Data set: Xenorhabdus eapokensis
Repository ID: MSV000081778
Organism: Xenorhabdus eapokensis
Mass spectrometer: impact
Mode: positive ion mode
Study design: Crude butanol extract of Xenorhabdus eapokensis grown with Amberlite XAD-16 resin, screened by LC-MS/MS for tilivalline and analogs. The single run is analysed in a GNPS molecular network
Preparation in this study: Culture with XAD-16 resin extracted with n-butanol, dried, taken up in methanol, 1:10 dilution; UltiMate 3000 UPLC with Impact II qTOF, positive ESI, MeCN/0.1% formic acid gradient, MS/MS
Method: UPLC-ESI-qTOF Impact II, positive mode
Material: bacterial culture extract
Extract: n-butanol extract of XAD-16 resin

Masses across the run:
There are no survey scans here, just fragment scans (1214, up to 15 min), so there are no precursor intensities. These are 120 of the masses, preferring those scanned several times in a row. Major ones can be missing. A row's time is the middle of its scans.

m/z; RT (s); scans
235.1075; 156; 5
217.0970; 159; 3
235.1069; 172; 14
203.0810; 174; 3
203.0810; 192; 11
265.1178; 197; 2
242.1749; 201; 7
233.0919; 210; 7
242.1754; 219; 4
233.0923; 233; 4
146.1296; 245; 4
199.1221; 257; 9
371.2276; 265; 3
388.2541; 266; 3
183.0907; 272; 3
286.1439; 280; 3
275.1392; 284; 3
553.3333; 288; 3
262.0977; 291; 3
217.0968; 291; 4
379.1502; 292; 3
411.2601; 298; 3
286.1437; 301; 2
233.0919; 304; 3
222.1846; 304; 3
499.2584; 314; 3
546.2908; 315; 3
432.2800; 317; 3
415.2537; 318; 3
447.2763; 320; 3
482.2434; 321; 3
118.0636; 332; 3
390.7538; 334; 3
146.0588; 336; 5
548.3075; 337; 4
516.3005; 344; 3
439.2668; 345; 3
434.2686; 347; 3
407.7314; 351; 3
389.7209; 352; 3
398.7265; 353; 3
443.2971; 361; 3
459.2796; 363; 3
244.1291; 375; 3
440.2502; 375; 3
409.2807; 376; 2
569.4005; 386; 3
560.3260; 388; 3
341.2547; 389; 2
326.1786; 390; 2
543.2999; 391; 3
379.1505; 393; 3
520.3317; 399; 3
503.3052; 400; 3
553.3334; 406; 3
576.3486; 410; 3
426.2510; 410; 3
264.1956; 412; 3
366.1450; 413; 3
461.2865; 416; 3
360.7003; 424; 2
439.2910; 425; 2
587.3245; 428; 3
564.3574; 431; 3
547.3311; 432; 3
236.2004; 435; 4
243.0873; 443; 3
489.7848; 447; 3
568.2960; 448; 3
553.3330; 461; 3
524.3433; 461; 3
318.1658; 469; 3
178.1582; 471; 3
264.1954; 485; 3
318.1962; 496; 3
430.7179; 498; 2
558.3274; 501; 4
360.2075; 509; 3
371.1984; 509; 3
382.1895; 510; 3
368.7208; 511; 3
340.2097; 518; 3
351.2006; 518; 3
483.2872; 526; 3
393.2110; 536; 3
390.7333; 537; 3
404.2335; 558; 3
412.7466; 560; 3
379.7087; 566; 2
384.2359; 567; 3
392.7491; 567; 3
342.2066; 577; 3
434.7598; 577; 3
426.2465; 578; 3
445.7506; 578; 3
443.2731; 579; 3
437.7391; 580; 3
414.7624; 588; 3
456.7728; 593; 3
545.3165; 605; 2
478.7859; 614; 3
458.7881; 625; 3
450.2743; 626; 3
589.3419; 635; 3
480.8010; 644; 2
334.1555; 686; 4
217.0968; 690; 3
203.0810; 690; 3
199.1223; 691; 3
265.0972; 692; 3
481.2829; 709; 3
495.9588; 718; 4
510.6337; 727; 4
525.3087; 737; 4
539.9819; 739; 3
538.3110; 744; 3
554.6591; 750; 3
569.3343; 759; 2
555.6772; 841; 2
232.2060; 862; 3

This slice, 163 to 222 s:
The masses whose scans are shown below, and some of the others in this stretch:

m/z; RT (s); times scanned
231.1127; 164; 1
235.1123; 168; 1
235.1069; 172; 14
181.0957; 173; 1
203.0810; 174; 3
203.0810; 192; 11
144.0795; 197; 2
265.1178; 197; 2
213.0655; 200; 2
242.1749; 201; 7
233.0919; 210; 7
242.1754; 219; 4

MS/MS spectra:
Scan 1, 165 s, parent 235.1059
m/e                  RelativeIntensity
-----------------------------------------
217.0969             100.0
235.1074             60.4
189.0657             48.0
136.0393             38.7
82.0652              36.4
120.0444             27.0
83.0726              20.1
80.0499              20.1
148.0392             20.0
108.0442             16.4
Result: Ion C12H15N2O3+, likely [M+H]+ of C12H14N2O3; structure open. Estimated probability 1.00.
Chance of each structure for C12H14N2O3 [M+H]+:
  Kleboxymycin, O=C1c2cccc(O)c2NC(O)C2CCCN12 0.43
  other 0.57
Peak formulas, by exact mass:
  m/z 80.0499 C5H6N+
  m/z 82.0652 C5H8N+
  m/z 108.0442 C6H6NO+
  m/z 120.0444 C7H6NO+
  m/z 136.0393 C7H6NO2+ (C5H9NO lost)
  m/z 148.0392 C8H6NO2+ (C4H9NO lost)
  m/z 189.0657 C10H9N2O2+ (C2H6O lost)
  m/z 217.0969 C12H13N2O2+ (H2O lost)
  m/z 235.1074 C12H15N2O3+ (precursor)

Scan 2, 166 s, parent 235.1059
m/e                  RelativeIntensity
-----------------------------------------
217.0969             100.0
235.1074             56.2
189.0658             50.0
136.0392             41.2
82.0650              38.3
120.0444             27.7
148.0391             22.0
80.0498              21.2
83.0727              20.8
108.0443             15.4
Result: Ion C12H15N2O3+, likely [M+H]+ of C12H14N2O3; structure open. Estimated probability 0.76.
Peak formulas, by exact mass:
  m/z 80.0498 C5H6N+
  m/z 82.0650 C5H8N+
  m/z 108.0443 C6H6NO+
  m/z 120.0444 C7H6NO+
  m/z 136.0392 C7H6NO2+ (C5H9NO lost)
  m/z 148.0391 C8H6NO2+ (C4H9NO lost)
  m/z 189.0658 C10H9N2O2+ (C2H6O lost)
  m/z 217.0969 C12H13N2O2+ (H2O lost)
  m/z 235.1074 C12H15N2O3+ (precursor)

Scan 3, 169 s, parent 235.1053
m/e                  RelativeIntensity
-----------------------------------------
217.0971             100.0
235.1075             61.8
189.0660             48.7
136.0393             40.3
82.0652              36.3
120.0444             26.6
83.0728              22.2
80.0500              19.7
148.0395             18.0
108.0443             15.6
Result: Ion C12H15N2O3+, likely [M+H]+ of C12H14N2O3; structure open. Estimated probability 0.76.
Peak formulas, by exact mass:
  m/z 80.0500 C5H6N+
  m/z 82.0652 C5H8N+
  m/z 108.0443 C6H6NO+
  m/z 120.0444 C7H6NO+
  m/z 136.0393 C7H6NO2+ (C5H9NO lost)
  m/z 148.0395 C8H6NO2+ (C4H9NO lost)
  m/z 189.0660 C10H9N2O2+ (C2H6O lost)
  m/z 217.0971 C12H13N2O2+ (H2O lost)
  m/z 235.1075 C12H15N2O3+ (precursor)

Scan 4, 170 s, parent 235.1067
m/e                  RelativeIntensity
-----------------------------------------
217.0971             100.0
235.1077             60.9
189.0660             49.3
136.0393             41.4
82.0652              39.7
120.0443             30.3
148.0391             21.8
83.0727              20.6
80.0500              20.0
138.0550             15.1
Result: Ion C12H15N2O3+, likely [M+H]+ of C12H14N2O3; structure open. Estimated probability 1.00.
Chance of each structure for C12H14N2O3 [M+H]+:
  Kleboxymycin, O=C1c2cccc(O)c2NC(O)C2CCCN12 0.43
  other 0.57
Peak formulas, by exact mass:
  m/z 80.0500 C5H6N+
  m/z 82.0652 C5H8N+
  m/z 120.0443 C7H6NO+
  m/z 136.0393 C7H6NO2+ (C5H9NO lost)
  m/z 138.0550 C7H8NO2+ (C5H7NO lost)
  m/z 148.0391 C8H6NO2+ (C4H9NO lost)
  m/z 189.0660 C10H9N2O2+ (C2H6O lost)
  m/z 217.0971 C12H13N2O2+ (H2O lost)
  m/z 235.1077 C12H15N2O3+ (precursor)

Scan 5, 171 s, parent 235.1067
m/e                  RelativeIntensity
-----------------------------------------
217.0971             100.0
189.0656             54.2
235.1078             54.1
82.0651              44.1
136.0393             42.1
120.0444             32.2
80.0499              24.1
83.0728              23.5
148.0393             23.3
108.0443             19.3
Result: Ion C12H15N2O3+, likely [M+H]+ of C12H14N2O3; structure open. Estimated probability 1.00.
Chance of each structure for C12H14N2O3 [M+H]+:
  Kleboxymycin, O=C1c2cccc(O)c2NC(O)C2CCCN12 0.43
  other 0.57
Peak formulas, by exact mass:
  m/z 80.0499 C5H6N+
  m/z 82.0651 C5H8N+
  m/z 108.0443 C6H6NO+
  m/z 120.0444 C7H6NO+
  m/z 136.0393 C7H6NO2+ (C5H9NO lost)
  m/z 148.0393 C8H6NO2+ (C4H9NO lost)
  m/z 189.0656 C10H9N2O2+ (C2H6O lost)
  m/z 217.0971 C12H13N2O2+ (H2O lost)
  m/z 235.1078 C12H15N2O3+ (precursor)

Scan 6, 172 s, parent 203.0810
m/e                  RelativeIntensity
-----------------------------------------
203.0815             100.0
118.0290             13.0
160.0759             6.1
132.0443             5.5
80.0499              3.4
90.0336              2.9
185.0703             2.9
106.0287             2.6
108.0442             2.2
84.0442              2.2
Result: Ion C11H11N2O2+, likely [M+H]+ of C11H10N2O2; structure open. Estimated probability 0.98. Class: Diazanaphthalenes.
Chance of each structure for C11H10N2O2 [M+H]+:
  O=c1c2cccc(O)c2nc2n1CCC2 0.33
  2-cyclopropyl-6-hydroxy-3H-quinazolin-4-one, O=c1[nH]c(C2CC2)nc2ccc(O)cc12 0.03
  other 0.64
Peak formulas, by exact mass:
  m/z 80.0499 C5H6N+
  m/z 84.0442 C4H6NO+
  m/z 90.0336 C6H4N+
  m/z 106.0287 C6H4NO+ (C5H7NO lost)
  m/z 108.0442 C6H6NO+ (C5H5NO lost)
  m/z 118.0290 C7H4NO+ (C4H7NO lost)
  m/z 132.0443 C8H6NO+ (C3H5NO lost)
  m/z 160.0759 C10H10NO+ (HNCO lost)
  m/z 185.0703 C11H9N2O+ (H2O lost)
  m/z 203.0815 C11H11N2O2+ (precursor)

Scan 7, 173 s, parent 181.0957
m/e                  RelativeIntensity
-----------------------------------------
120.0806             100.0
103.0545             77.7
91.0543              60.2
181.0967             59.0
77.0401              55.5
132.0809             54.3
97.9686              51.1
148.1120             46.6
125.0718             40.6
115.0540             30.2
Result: Ion formula probably C9H13N2O2+.

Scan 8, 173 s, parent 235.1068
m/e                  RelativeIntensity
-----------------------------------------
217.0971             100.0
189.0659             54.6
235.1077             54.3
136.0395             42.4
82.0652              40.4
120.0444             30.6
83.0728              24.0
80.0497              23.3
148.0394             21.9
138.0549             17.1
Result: Ion C12H15N2O3+, likely [M+H]+ of C12H14N2O3; structure open. Estimated probability 1.00.
Chance of each structure for C12H14N2O3 [M+H]+:
  Kleboxymycin, O=C1c2cccc(O)c2NC(O)C2CCCN12 0.43
  other 0.57
Peak formulas, by exact mass:
  m/z 80.0497 C5H6N+
  m/z 82.0652 C5H8N+
  m/z 120.0444 C7H6NO+
  m/z 136.0395 C7H6NO2+ (C5H9NO lost)
  m/z 138.0549 C7H8NO2+ (C5H7NO lost)
  m/z 148.0394 C8H6NO2+ (C4H9NO lost)
  m/z 189.0659 C10H9N2O2+ (C2H6O lost)
  m/z 217.0971 C12H13N2O2+ (H2O lost)
  m/z 235.1077 C12H15N2O3+ (precursor)

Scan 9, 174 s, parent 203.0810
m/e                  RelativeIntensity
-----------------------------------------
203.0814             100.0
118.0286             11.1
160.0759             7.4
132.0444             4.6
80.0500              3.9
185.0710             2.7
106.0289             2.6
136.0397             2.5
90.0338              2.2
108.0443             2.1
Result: Ion C11H11N2O2+, likely [M+H]+ of C11H10N2O2; structure open. Estimated probability 0.98. Class: Diazanaphthalenes.
Chance of each structure for C11H10N2O2 [M+H]+:
  O=c1c2cccc(O)c2nc2n1CCC2 0.33
  2-cyclopropyl-6-hydroxy-3H-quinazolin-4-one, O=c1[nH]c(C2CC2)nc2ccc(O)cc12 0.03
  other 0.64
Peak formulas, by exact mass:
  m/z 80.0500 C5H6N+
  m/z 90.0338 C6H4N+
  m/z 106.0289 C6H4NO+ (C5H7NO lost)
  m/z 108.0443 C6H6NO+ (C5H5NO lost)
  m/z 118.0286 C7H4NO+ (C4H7NO lost)
  m/z 132.0444 C8H6NO+ (C3H5NO lost)
  m/z 136.0397 C7H6NO2+ (C4H5N lost)
  m/z 160.0759 C10H10NO+ (HNCO lost)
  m/z 185.0710 C11H9N2O+ (H2O lost)
  m/z 203.0814 C11H11N2O2+ (precursor)

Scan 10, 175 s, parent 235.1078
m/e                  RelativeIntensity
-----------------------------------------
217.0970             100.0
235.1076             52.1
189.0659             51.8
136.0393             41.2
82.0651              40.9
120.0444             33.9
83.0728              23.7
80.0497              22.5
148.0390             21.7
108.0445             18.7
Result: Ion C12H15N2O3+, likely [M+H]+ of C12H14N2O3; structure open. Estimated probability 1.00.
Chance of each structure for C12H14N2O3 [M+H]+:
  Kleboxymycin, O=C1c2cccc(O)c2NC(O)C2CCCN12 0.43
  other 0.57
Peak formulas, by exact mass:
  m/z 80.0497 C5H6N+
  m/z 82.0651 C5H8N+
  m/z 108.0445 C6H6NO+
  m/z 120.0444 C7H6NO+
  m/z 136.0393 C7H6NO2+ (C5H9NO lost)
  m/z 148.0390 C8H6NO2+ (C4H9NO lost)
  m/z 189.0659 C10H9N2O2+ (C2H6O lost)
  m/z 217.0970 C12H13N2O2+ (H2O lost)
  m/z 235.1076 C12H15N2O3+ (precursor)

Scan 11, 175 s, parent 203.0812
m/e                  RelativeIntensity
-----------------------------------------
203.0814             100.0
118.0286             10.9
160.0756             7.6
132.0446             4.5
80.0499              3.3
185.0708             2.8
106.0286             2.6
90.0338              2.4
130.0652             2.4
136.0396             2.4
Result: Ion C11H11N2O2+, likely [M+H]+ of C11H10N2O2; structure open. Estimated probability 0.98. Class: Diazanaphthalenes.
Chance of each structure for C11H10N2O2 [M+H]+:
  O=c1c2cccc(O)c2nc2n1CCC2 0.33
  2-cyclopropyl-6-hydroxy-3H-quinazolin-4-one, O=c1[nH]c(C2CC2)nc2ccc(O)cc12 0.03
  other 0.64
Peak formulas, by exact mass:
  m/z 80.0499 C5H6N+
  m/z 90.0338 C6H4N+
  m/z 106.0286 C6H4NO+ (C5H7NO lost)
  m/z 118.0286 C7H4NO+ (C4H7NO lost)
  m/z 130.0652 C9H8N+ (C2H3NO2 lost)
  m/z 132.0446 C8H6NO+ (C3H5NO lost)
  m/z 136.0396 C7H6NO2+ (C4H5N lost)
  m/z 160.0756 C10H10NO+ (HNCO lost)
  m/z 185.0708 C11H9N2O+ (H2O lost)
  m/z 203.0814 C11H11N2O2+ (precursor)

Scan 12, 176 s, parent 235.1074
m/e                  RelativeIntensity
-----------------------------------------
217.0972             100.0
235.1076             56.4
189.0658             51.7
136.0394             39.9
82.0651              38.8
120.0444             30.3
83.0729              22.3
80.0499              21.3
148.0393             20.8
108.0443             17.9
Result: Ion C12H15N2O3+, likely [M+H]+ of C12H14N2O3; structure open. Estimated probability 1.00.
Chance of each structure for C12H14N2O3 [M+H]+:
  Kleboxymycin, O=C1c2cccc(O)c2NC(O)C2CCCN12 0.43
  other 0.57
Peak formulas, by exact mass:
  m/z 80.0499 C5H6N+
  m/z 82.0651 C5H8N+
  m/z 108.0443 C6H6NO+
  m/z 120.0444 C7H6NO+
  m/z 136.0394 C7H6NO2+ (C5H9NO lost)
  m/z 148.0393 C8H6NO2+ (C4H9NO lost)
  m/z 189.0658 C10H9N2O2+ (C2H6O lost)
  m/z 217.0972 C12H13N2O2+ (H2O lost)
  m/z 235.1076 C12H15N2O3+ (precursor)

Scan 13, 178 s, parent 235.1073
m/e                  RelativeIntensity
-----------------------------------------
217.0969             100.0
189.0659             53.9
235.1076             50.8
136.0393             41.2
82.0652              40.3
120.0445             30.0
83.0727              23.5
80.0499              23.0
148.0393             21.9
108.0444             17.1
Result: Ion C12H15N2O3+, likely [M+H]+ of C12H14N2O3; structure open. Estimated probability 1.00.
Chance of each structure for C12H14N2O3 [M+H]+:
  Kleboxymycin, O=C1c2cccc(O)c2NC(O)C2CCCN12 0.43
  other 0.57
Peak formulas, by exact mass:
  m/z 80.0499 C5H6N+
  m/z 82.0652 C5H8N+
  m/z 108.0444 C6H6NO+
  m/z 120.0445 C7H6NO+
  m/z 136.0393 C7H6NO2+ (C5H9NO lost)
  m/z 148.0393 C8H6NO2+ (C4H9NO lost)
  m/z 189.0659 C10H9N2O2+ (C2H6O lost)
  m/z 217.0969 C12H13N2O2+ (H2O lost)
  m/z 235.1076 C12H15N2O3+ (precursor)

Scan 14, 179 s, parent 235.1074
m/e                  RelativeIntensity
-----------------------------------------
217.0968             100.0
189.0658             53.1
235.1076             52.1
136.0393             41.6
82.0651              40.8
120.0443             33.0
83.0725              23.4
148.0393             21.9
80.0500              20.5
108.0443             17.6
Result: Ion C12H15N2O3+, likely [M+H]+ of C12H14N2O3; structure open. Estimated probability 1.00.
Chance of each structure for C12H14N2O3 [M+H]+:
  Kleboxymycin, O=C1c2cccc(O)c2NC(O)C2CCCN12 0.43
  other 0.57
Peak formulas, by exact mass:
  m/z 80.0500 C5H6N+
  m/z 82.0651 C5H8N+
  m/z 108.0443 C6H6NO+
  m/z 120.0443 C7H6NO+
  m/z 136.0393 C7H6NO2+ (C5H9NO lost)
  m/z 148.0393 C8H6NO2+ (C4H9NO lost)
  m/z 189.0658 C10H9N2O2+ (C2H6O lost)
  m/z 217.0968 C12H13N2O2+ (H2O lost)
  m/z 235.1076 C12H15N2O3+ (precursor)

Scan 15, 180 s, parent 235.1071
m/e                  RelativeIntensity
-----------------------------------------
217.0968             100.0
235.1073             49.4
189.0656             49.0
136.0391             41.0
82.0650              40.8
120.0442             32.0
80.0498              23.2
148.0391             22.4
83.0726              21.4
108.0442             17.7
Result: Ion C12H15N2O3+, likely [M+H]+ of C12H14N2O3; structure open. Estimated probability 1.00.
Chance of each structure for C12H14N2O3 [M+H]+:
  Kleboxymycin, O=C1c2cccc(O)c2NC(O)C2CCCN12 0.43
  other 0.57
Peak formulas, by exact mass:
  m/z 80.0498 C5H6N+
  m/z 82.0650 C5H8N+
  m/z 108.0442 C6H6NO+
  m/z 120.0442 C7H6NO+
  m/z 136.0391 C7H6NO2+ (C5H9NO lost)
  m/z 148.0391 C8H6NO2+ (C4H9NO lost)
  m/z 189.0656 C10H9N2O2+ (C2H6O lost)
  m/z 217.0968 C12H13N2O2+ (H2O lost)
  m/z 235.1073 C12H15N2O3+ (precursor)

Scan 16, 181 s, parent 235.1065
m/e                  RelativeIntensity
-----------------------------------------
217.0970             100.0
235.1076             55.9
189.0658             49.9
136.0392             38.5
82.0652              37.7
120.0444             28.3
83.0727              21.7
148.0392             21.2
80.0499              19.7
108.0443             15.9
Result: Ion C12H15N2O3+, likely [M+H]+ of C12H14N2O3; structure open. Estimated probability 1.00.
Chance of each structure for C12H14N2O3 [M+H]+:
  Kleboxymycin, O=C1c2cccc(O)c2NC(O)C2CCCN12 0.43
  other 0.57
Peak formulas, by exact mass:
  m/z 80.0499 C5H6N+
  m/z 82.0652 C5H8N+
  m/z 108.0443 C6H6NO+
  m/z 120.0444 C7H6NO+
  m/z 136.0392 C7H6NO2+ (C5H9NO lost)
  m/z 148.0392 C8H6NO2+ (C4H9NO lost)
  m/z 189.0658 C10H9N2O2+ (C2H6O lost)
  m/z 217.0970 C12H13N2O2+ (H2O lost)
  m/z 235.1076 C12H15N2O3+ (precursor)

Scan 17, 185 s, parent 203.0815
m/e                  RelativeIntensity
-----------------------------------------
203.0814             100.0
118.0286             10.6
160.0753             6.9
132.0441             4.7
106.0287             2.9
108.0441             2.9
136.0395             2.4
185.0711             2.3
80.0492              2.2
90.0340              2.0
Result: Ion C11H11N2O2+, likely [M+H]+ of C11H10N2O2; structure open. Estimated probability 0.98. Class: Diazanaphthalenes.
Chance of each structure for C11H10N2O2 [M+H]+:
  O=c1c2cccc(O)c2nc2n1CCC2 0.33
  2-cyclopropyl-6-hydroxy-3H-quinazolin-4-one, O=c1[nH]c(C2CC2)nc2ccc(O)cc12 0.03
  other 0.64
Peak formulas, by exact mass:
  m/z 80.0492 C5H6N+
  m/z 90.0340 C6H4N+
  m/z 106.0287 C6H4NO+ (C5H7NO lost)
  m/z 108.0441 C6H6NO+ (C5H5NO lost)
  m/z 118.0286 C7H4NO+ (C4H7NO lost)
  m/z 132.0441 C8H6NO+ (C3H5NO lost)
  m/z 136.0395 C7H6NO2+ (C4H5N lost)
  m/z 160.0753 C10H10NO+ (HNCO lost)
  m/z 185.0711 C11H9N2O+ (H2O lost)
  m/z 203.0814 C11H11N2O2+ (precursor)

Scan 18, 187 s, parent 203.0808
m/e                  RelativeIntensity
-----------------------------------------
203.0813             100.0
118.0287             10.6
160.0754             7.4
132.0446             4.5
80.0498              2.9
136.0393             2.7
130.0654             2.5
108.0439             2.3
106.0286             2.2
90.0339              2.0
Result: Ion C11H11N2O2+, likely [M+H]+ of C11H10N2O2; structure open. Estimated probability 0.98. Class: Diazanaphthalenes.
Chance of each structure for C11H10N2O2 [M+H]+:
  O=c1c2cccc(O)c2nc2n1CCC2 0.33
  2-cyclopropyl-6-hydroxy-3H-quinazolin-4-one, O=c1[nH]c(C2CC2)nc2ccc(O)cc12 0.03
  other 0.64
Peak formulas, by exact mass:
  m/z 80.0498 C5H6N+
  m/z 90.0339 C6H4N+
  m/z 106.0286 C6H4NO+ (C5H7NO lost)
  m/z 108.0439 C6H6NO+ (C5H5NO lost)
  m/z 118.0287 C7H4NO+ (C4H7NO lost)
  m/z 130.0654 C9H8N+ (C2H3NO2 lost)
  m/z 132.0446 C8H6NO+ (C3H5NO lost)
  m/z 136.0393 C7H6NO2+ (C4H5N lost)
  m/z 160.0754 C10H10NO+ (HNCO lost)
  m/z 203.0813 C11H11N2O2+ (precursor)

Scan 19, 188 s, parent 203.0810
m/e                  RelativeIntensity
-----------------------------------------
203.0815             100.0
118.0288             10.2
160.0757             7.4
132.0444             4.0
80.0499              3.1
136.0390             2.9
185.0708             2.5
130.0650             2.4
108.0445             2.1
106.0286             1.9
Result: Ion C11H11N2O2+, likely [M+H]+ of C11H10N2O2; structure open. Estimated probability 0.98. Class: Diazanaphthalenes.
Chance of each structure for C11H10N2O2 [M+H]+:
  O=c1c2cccc(O)c2nc2n1CCC2 0.33
  2-cyclopropyl-6-hydroxy-3H-quinazolin-4-one, O=c1[nH]c(C2CC2)nc2ccc(O)cc12 0.03
  other 0.64
Peak formulas, by exact mass:
  m/z 80.0499 C5H6N+
  m/z 106.0286 C6H4NO+ (C5H7NO lost)
  m/z 108.0445 C6H6NO+ (C5H5NO lost)
  m/z 118.0288 C7H4NO+ (C4H7NO lost)
  m/z 130.0650 C9H8N+ (C2H3NO2 lost)
  m/z 132.0444 C8H6NO+ (C3H5NO lost)
  m/z 136.0390 C7H6NO2+ (C4H5N lost)
  m/z 160.0757 C10H10NO+ (HNCO lost)
  m/z 185.0708 C11H9N2O+ (H2O lost)
  m/z 203.0815 C11H11N2O2+ (precursor)

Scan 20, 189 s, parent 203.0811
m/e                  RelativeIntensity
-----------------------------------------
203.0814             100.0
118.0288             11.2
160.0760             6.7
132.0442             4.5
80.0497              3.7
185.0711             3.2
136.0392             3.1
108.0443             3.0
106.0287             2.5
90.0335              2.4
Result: Ion C11H11N2O2+, likely [M+H]+ of C11H10N2O2; structure open. Estimated probability 0.98. Class: Diazanaphthalenes.
Chance of each structure for C11H10N2O2 [M+H]+:
  O=c1c2cccc(O)c2nc2n1CCC2 0.33
  2-cyclopropyl-6-hydroxy-3H-quinazolin-4-one, O=c1[nH]c(C2CC2)nc2ccc(O)cc12 0.03
  other 0.64
Peak formulas, by exact mass:
  m/z 80.0497 C5H6N+
  m/z 90.0335 C6H4N+
  m/z 106.0287 C6H4NO+ (C5H7NO lost)
  m/z 108.0443 C6H6NO+ (C5H5NO lost)
  m/z 118.0288 C7H4NO+ (C4H7NO lost)
  m/z 132.0442 C8H6NO+ (C3H5NO lost)
  m/z 136.0392 C7H6NO2+ (C4H5N lost)
  m/z 160.0760 C10H10NO+ (HNCO lost)
  m/z 185.0711 C11H9N2O+ (H2O lost)
  m/z 203.0814 C11H11N2O2+ (precursor)

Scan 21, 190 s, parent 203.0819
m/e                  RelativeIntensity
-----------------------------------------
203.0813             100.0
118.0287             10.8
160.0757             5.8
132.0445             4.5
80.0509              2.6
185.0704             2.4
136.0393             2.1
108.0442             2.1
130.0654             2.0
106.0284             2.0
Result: Ion C11H11N2O2+, likely [M+H]+ of C11H10N2O2; structure open. Estimated probability 0.98. Class: Diazanaphthalenes.
Chance of each structure for C11H10N2O2 [M+H]+:
  O=c1c2cccc(O)c2nc2n1CCC2 0.33
  2-cyclopropyl-6-hydroxy-3H-quinazolin-4-one, O=c1[nH]c(C2CC2)nc2ccc(O)cc12 0.03
  other 0.64
Peak formulas, by exact mass:
  m/z 80.0509 C5H6N+
  m/z 106.0284 C6H4NO+ (C5H7NO lost)
  m/z 108.0442 C6H6NO+ (C5H5NO lost)
  m/z 118.0287 C7H4NO+ (C4H7NO lost)
  m/z 130.0654 C9H8N+ (C2H3NO2 lost)
  m/z 132.0445 C8H6NO+ (C3H5NO lost)
  m/z 136.0393 C7H6NO2+ (C4H5N lost)
  m/z 160.0757 C10H10NO+ (HNCO lost)
  m/z 185.0704 C11H9N2O+ (H2O lost)
  m/z 203.0813 C11H11N2O2+ (precursor)

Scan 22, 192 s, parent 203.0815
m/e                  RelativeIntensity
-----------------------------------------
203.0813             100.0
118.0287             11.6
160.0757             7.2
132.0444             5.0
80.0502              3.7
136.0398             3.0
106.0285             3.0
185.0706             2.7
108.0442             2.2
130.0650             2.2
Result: Ion formula C11H11N2O2+; adduct and structure open. Estimated probability 1.00. Class: Diazanaphthalenes.
Peak formulas, by exact mass:
  m/z 80.0502 C5H6N+
  m/z 106.0285 C6H4NO+ (C5H7NO lost)
  m/z 108.0442 C6H6NO+ (C5H5NO lost)
  m/z 118.0287 C7H4NO+ (C4H7NO lost)
  m/z 130.0650 C9H8N+ (C2H3NO2 lost)
  m/z 132.0444 C8H6NO+ (C3H5NO lost)
  m/z 136.0398 C7H6NO2+ (C4H5N lost)
  m/z 160.0757 C10H10NO+ (HNCO lost)
  m/z 185.0706 C11H9N2O+ (H2O lost)
  m/z 203.0813 C11H11N2O2+ (precursor)

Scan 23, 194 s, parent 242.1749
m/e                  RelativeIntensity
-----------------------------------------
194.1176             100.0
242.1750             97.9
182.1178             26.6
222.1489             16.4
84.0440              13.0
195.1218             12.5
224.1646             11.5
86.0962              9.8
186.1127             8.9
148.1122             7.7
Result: Ion formula probably C13H24NO3+. Estimated probability 0.59.
Peak formulas, by exact mass:
  m/z 84.0440 C4H6NO+
  m/z 86.0962 C5H12N+
  m/z 148.1122 C10H14N+
  m/z 182.1178 C10H16NO2+ (C3H8O lost)
  m/z 186.1127 C9H16NO3+ (C4H8 lost)
  m/z 194.1176 C11H16NO2+
  m/z 224.1646 C13H22NO2+ (H2O lost)
  m/z 242.1750 C13H24NO3+ (precursor)

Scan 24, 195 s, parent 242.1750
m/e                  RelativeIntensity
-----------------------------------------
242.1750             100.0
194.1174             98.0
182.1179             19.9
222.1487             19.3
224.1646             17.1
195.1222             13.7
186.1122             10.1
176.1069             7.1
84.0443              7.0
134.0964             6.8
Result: Ion formula probably C13H24NO3+. Estimated probability 0.59.
Peak formulas, by exact mass:
  m/z 84.0443 C4H6NO+
  m/z 176.1069 C11H14NO+
  m/z 182.1179 C10H16NO2+ (C3H8O lost)
  m/z 186.1122 C9H16NO3+ (C4H8 lost)
  m/z 194.1174 C11H16NO2+
  m/z 224.1646 C13H22NO2+ (H2O lost)
  m/z 242.1750 C13H24NO3+ (precursor)

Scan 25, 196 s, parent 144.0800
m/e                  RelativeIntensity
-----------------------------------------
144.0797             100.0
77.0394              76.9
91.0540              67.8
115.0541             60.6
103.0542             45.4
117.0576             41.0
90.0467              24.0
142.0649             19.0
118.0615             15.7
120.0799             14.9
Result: Ion formula C10H10N+; adduct and structure open. Estimated probability 1.00. Class: Indoles and derivatives.
Peak formulas, by exact mass:
  m/z 77.0394 C6H5+ (C4H5N lost)
  m/z 91.0540 C7H7+ (C3H3N lost)
  m/z 103.0542 C8H7+ (C2H3N lost)
  m/z 115.0541 C9H7+ (CH3N lost)

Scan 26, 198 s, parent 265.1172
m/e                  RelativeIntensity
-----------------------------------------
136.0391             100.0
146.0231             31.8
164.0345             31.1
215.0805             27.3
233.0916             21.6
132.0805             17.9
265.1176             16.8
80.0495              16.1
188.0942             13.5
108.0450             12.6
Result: Ion C13H17N2O4+, likely [M+H]+ of C13H16N2O4; structure open. Estimated probability 0.96. Class: Benzodiazepines.
Peak formulas, by exact mass:
  m/z 80.0495 C5H6N+
  m/z 108.0450 C6H6NO+
  m/z 132.0805 C9H10N+
  m/z 136.0391 C7H6NO2+
  m/z 164.0345 C8H6NO3+
  m/z 215.0805 C12H11N2O2+
  m/z 233.0916 C12H13N2O3+ (CH4O lost)
  m/z 265.1176 C13H17N2O4+ (precursor)

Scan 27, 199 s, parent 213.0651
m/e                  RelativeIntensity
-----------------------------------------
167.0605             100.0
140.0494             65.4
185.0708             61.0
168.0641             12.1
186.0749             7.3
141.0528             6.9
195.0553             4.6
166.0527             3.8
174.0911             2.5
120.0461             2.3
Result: Ion C12H9N2O2+, likely [M+H]+ of C12H8N2O2; structure open. Estimated probability 0.99.
Chance of each structure for C12H8N2O2 [M+H]+:
  9H-pyrido[3,4-b]indole-3-carboxylic acid, O=C(O)c1cc2c(cn1)[nH]c1ccccc12 0.43
  9H-Pyrido[3,4-b]indole-1-carboxylic acid, O=C(O)c1nccc2c1[nH]c1ccccc12 0.05
  other 0.52
Peak formulas, by exact mass:
  m/z 140.0494 C10H6N+ (C2H3NO2 lost)
  m/z 167.0605 C11H7N2+ (CH2O2 lost)
  m/z 185.0708 C11H9N2O+ (CO lost)
  m/z 195.0553 C12H7N2O+ (H2O lost)

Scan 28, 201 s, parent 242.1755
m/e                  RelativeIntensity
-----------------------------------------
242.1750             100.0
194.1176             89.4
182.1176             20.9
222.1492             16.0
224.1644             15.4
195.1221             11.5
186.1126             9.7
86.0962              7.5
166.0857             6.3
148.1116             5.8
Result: Ion formula probably C13H24NO3+. Estimated probability 0.59.
Peak formulas, by exact mass:
  m/z 86.0962 C5H12N+
  m/z 148.1116 C10H14N+
  m/z 182.1176 C10H16NO2+ (C3H8O lost)
  m/z 186.1126 C9H16NO3+ (C4H8 lost)
  m/z 194.1176 C11H16NO2+
  m/z 224.1644 C13H22NO2+ (H2O lost)
  m/z 242.1750 C13H24NO3+ (precursor)

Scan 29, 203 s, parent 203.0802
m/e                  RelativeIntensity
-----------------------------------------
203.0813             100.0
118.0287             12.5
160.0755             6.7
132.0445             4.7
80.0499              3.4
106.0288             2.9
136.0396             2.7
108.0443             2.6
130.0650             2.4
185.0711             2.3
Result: Ion C11H11N2O2+, likely [M+H]+ of C11H10N2O2; structure open. Estimated probability 0.98. Class: Diazanaphthalenes.
Chance of each structure for C11H10N2O2 [M+H]+:
  O=c1c2cccc(O)c2nc2n1CCC2 0.33
  2-cyclopropyl-6-hydroxy-3H-quinazolin-4-one, O=c1[nH]c(C2CC2)nc2ccc(O)cc12 0.03
  other 0.64
Peak formulas, by exact mass:
  m/z 80.0499 C5H6N+
  m/z 106.0288 C6H4NO+ (C5H7NO lost)
  m/z 108.0443 C6H6NO+ (C5H5NO lost)
  m/z 118.0287 C7H4NO+ (C4H7NO lost)
  m/z 130.0650 C9H8N+ (C2H3NO2 lost)
  m/z 132.0445 C8H6NO+ (C3H5NO lost)
  m/z 136.0396 C7H6NO2+ (C4H5N lost)
  m/z 160.0755 C10H10NO+ (HNCO lost)
  m/z 185.0711 C11H9N2O+ (H2O lost)
  m/z 203.0813 C11H11N2O2+ (precursor)

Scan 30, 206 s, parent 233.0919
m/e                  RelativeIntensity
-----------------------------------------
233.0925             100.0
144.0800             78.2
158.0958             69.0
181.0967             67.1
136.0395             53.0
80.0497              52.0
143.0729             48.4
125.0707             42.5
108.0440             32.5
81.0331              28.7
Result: Ion C12H13N2O3+, likely [M+H]+ of C12H12N2O3; structure open. Estimated probability 0.89.
Chance of each structure for C12H12N2O3 [M+H]+:
  O=C1Nc2cc(O)ccc2C(=O)N2CCCC12 0.10
  O=C1Nc2ccc(O)cc2C(=O)N2CCCC12 (in silico) 0.05
  other 0.85
Peak formulas, by exact mass:
  m/z 80.0497 C5H6N+
  m/z 81.0331 C5H5O+
  m/z 108.0440 C6H6NO+
  m/z 125.0707 C6H9N2O+
  m/z 136.0395 C7H6NO2+ (C5H7NO lost)
  m/z 158.0958 C11H12N+ (CHNO3 lost)
  m/z 233.0925 C12H13N2O3+ (precursor)

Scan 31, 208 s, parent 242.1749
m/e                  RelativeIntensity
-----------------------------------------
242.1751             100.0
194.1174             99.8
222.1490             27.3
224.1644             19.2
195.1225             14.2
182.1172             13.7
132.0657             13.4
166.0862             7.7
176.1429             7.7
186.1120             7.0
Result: Ion formula probably C13H24NO3+. Estimated probability 0.59.
Peak formulas, by exact mass:
  m/z 132.0657 C5H10NO3+
  m/z 176.1429 C12H18N+
  m/z 182.1172 C10H16NO2+ (C3H8O lost)
  m/z 186.1120 C9H16NO3+ (C4H8 lost)
  m/z 194.1174 C11H16NO2+
  m/z 224.1644 C13H22NO2+ (H2O lost)
  m/z 242.1751 C13H24NO3+ (precursor)

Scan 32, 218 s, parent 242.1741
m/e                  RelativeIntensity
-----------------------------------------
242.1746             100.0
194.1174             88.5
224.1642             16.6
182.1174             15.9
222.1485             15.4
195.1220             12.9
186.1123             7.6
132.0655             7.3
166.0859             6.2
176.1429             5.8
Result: Ion formula probably C13H24NO3+. Estimated probability 0.59.
Peak formulas, by exact mass:
  m/z 132.0655 C5H10NO3+
  m/z 176.1429 C12H18N+
  m/z 182.1174 C10H16NO2+ (C3H8O lost)
  m/z 186.1123 C9H16NO3+ (C4H8 lost)
  m/z 194.1174 C11H16NO2+
  m/z 224.1642 C13H22NO2+ (H2O lost)
  m/z 242.1746 C13H24NO3+ (precursor)

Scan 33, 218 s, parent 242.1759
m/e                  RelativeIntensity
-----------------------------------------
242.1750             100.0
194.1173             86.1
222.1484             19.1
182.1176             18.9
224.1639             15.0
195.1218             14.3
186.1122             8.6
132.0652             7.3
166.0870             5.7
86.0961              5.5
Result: Ion formula probably C13H24NO3+. Estimated probability 0.59.
Peak formulas, by exact mass:
  m/z 86.0961 C5H12N+
  m/z 132.0652 C5H10NO3+
  m/z 182.1176 C10H16NO2+ (C3H8O lost)
  m/z 186.1122 C9H16NO3+ (C4H8 lost)
  m/z 194.1173 C11H16NO2+
  m/z 224.1639 C13H22NO2+ (H2O lost)
  m/z 242.1750 C13H24NO3+ (precursor)

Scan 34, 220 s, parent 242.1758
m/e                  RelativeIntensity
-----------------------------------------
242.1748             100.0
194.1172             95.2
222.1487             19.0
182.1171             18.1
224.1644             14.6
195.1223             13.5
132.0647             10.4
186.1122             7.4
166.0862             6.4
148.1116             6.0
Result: Ion formula probably C13H24NO3+. Estimated probability 0.59.
Peak formulas, by exact mass:
  m/z 132.0647 C5H10NO3+
  m/z 148.1116 C10H14N+
  m/z 182.1171 C10H16NO2+ (C3H8O lost)
  m/z 186.1122 C9H16NO3+ (C4H8 lost)
  m/z 194.1172 C11H16NO2+
  m/z 224.1644 C13H22NO2+ (H2O lost)
  m/z 242.1748 C13H24NO3+ (precursor)

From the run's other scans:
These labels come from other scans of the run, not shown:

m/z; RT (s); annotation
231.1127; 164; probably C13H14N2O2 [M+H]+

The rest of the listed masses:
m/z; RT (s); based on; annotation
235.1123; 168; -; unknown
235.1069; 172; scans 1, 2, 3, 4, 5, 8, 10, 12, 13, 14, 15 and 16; probably C12H14N2O3 [M+H]+
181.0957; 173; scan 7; tentatively C9H13N2O2+
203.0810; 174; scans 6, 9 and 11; probably C11H10N2O2 [M+H]+
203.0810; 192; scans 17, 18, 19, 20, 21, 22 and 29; probably C11H10N2O2 [M+H]+
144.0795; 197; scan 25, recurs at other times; C10H10N+ (perhaps background, or a peak's tail)
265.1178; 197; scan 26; probably C13H16N2O4 [M+H]+
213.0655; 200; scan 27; probably C12H8N2O2 [M+H]+
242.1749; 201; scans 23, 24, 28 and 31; tentatively C13H24NO3+
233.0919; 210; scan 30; probably C12H12N2O3 [M+H]+
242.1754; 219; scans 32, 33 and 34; tentatively C13H24NO3+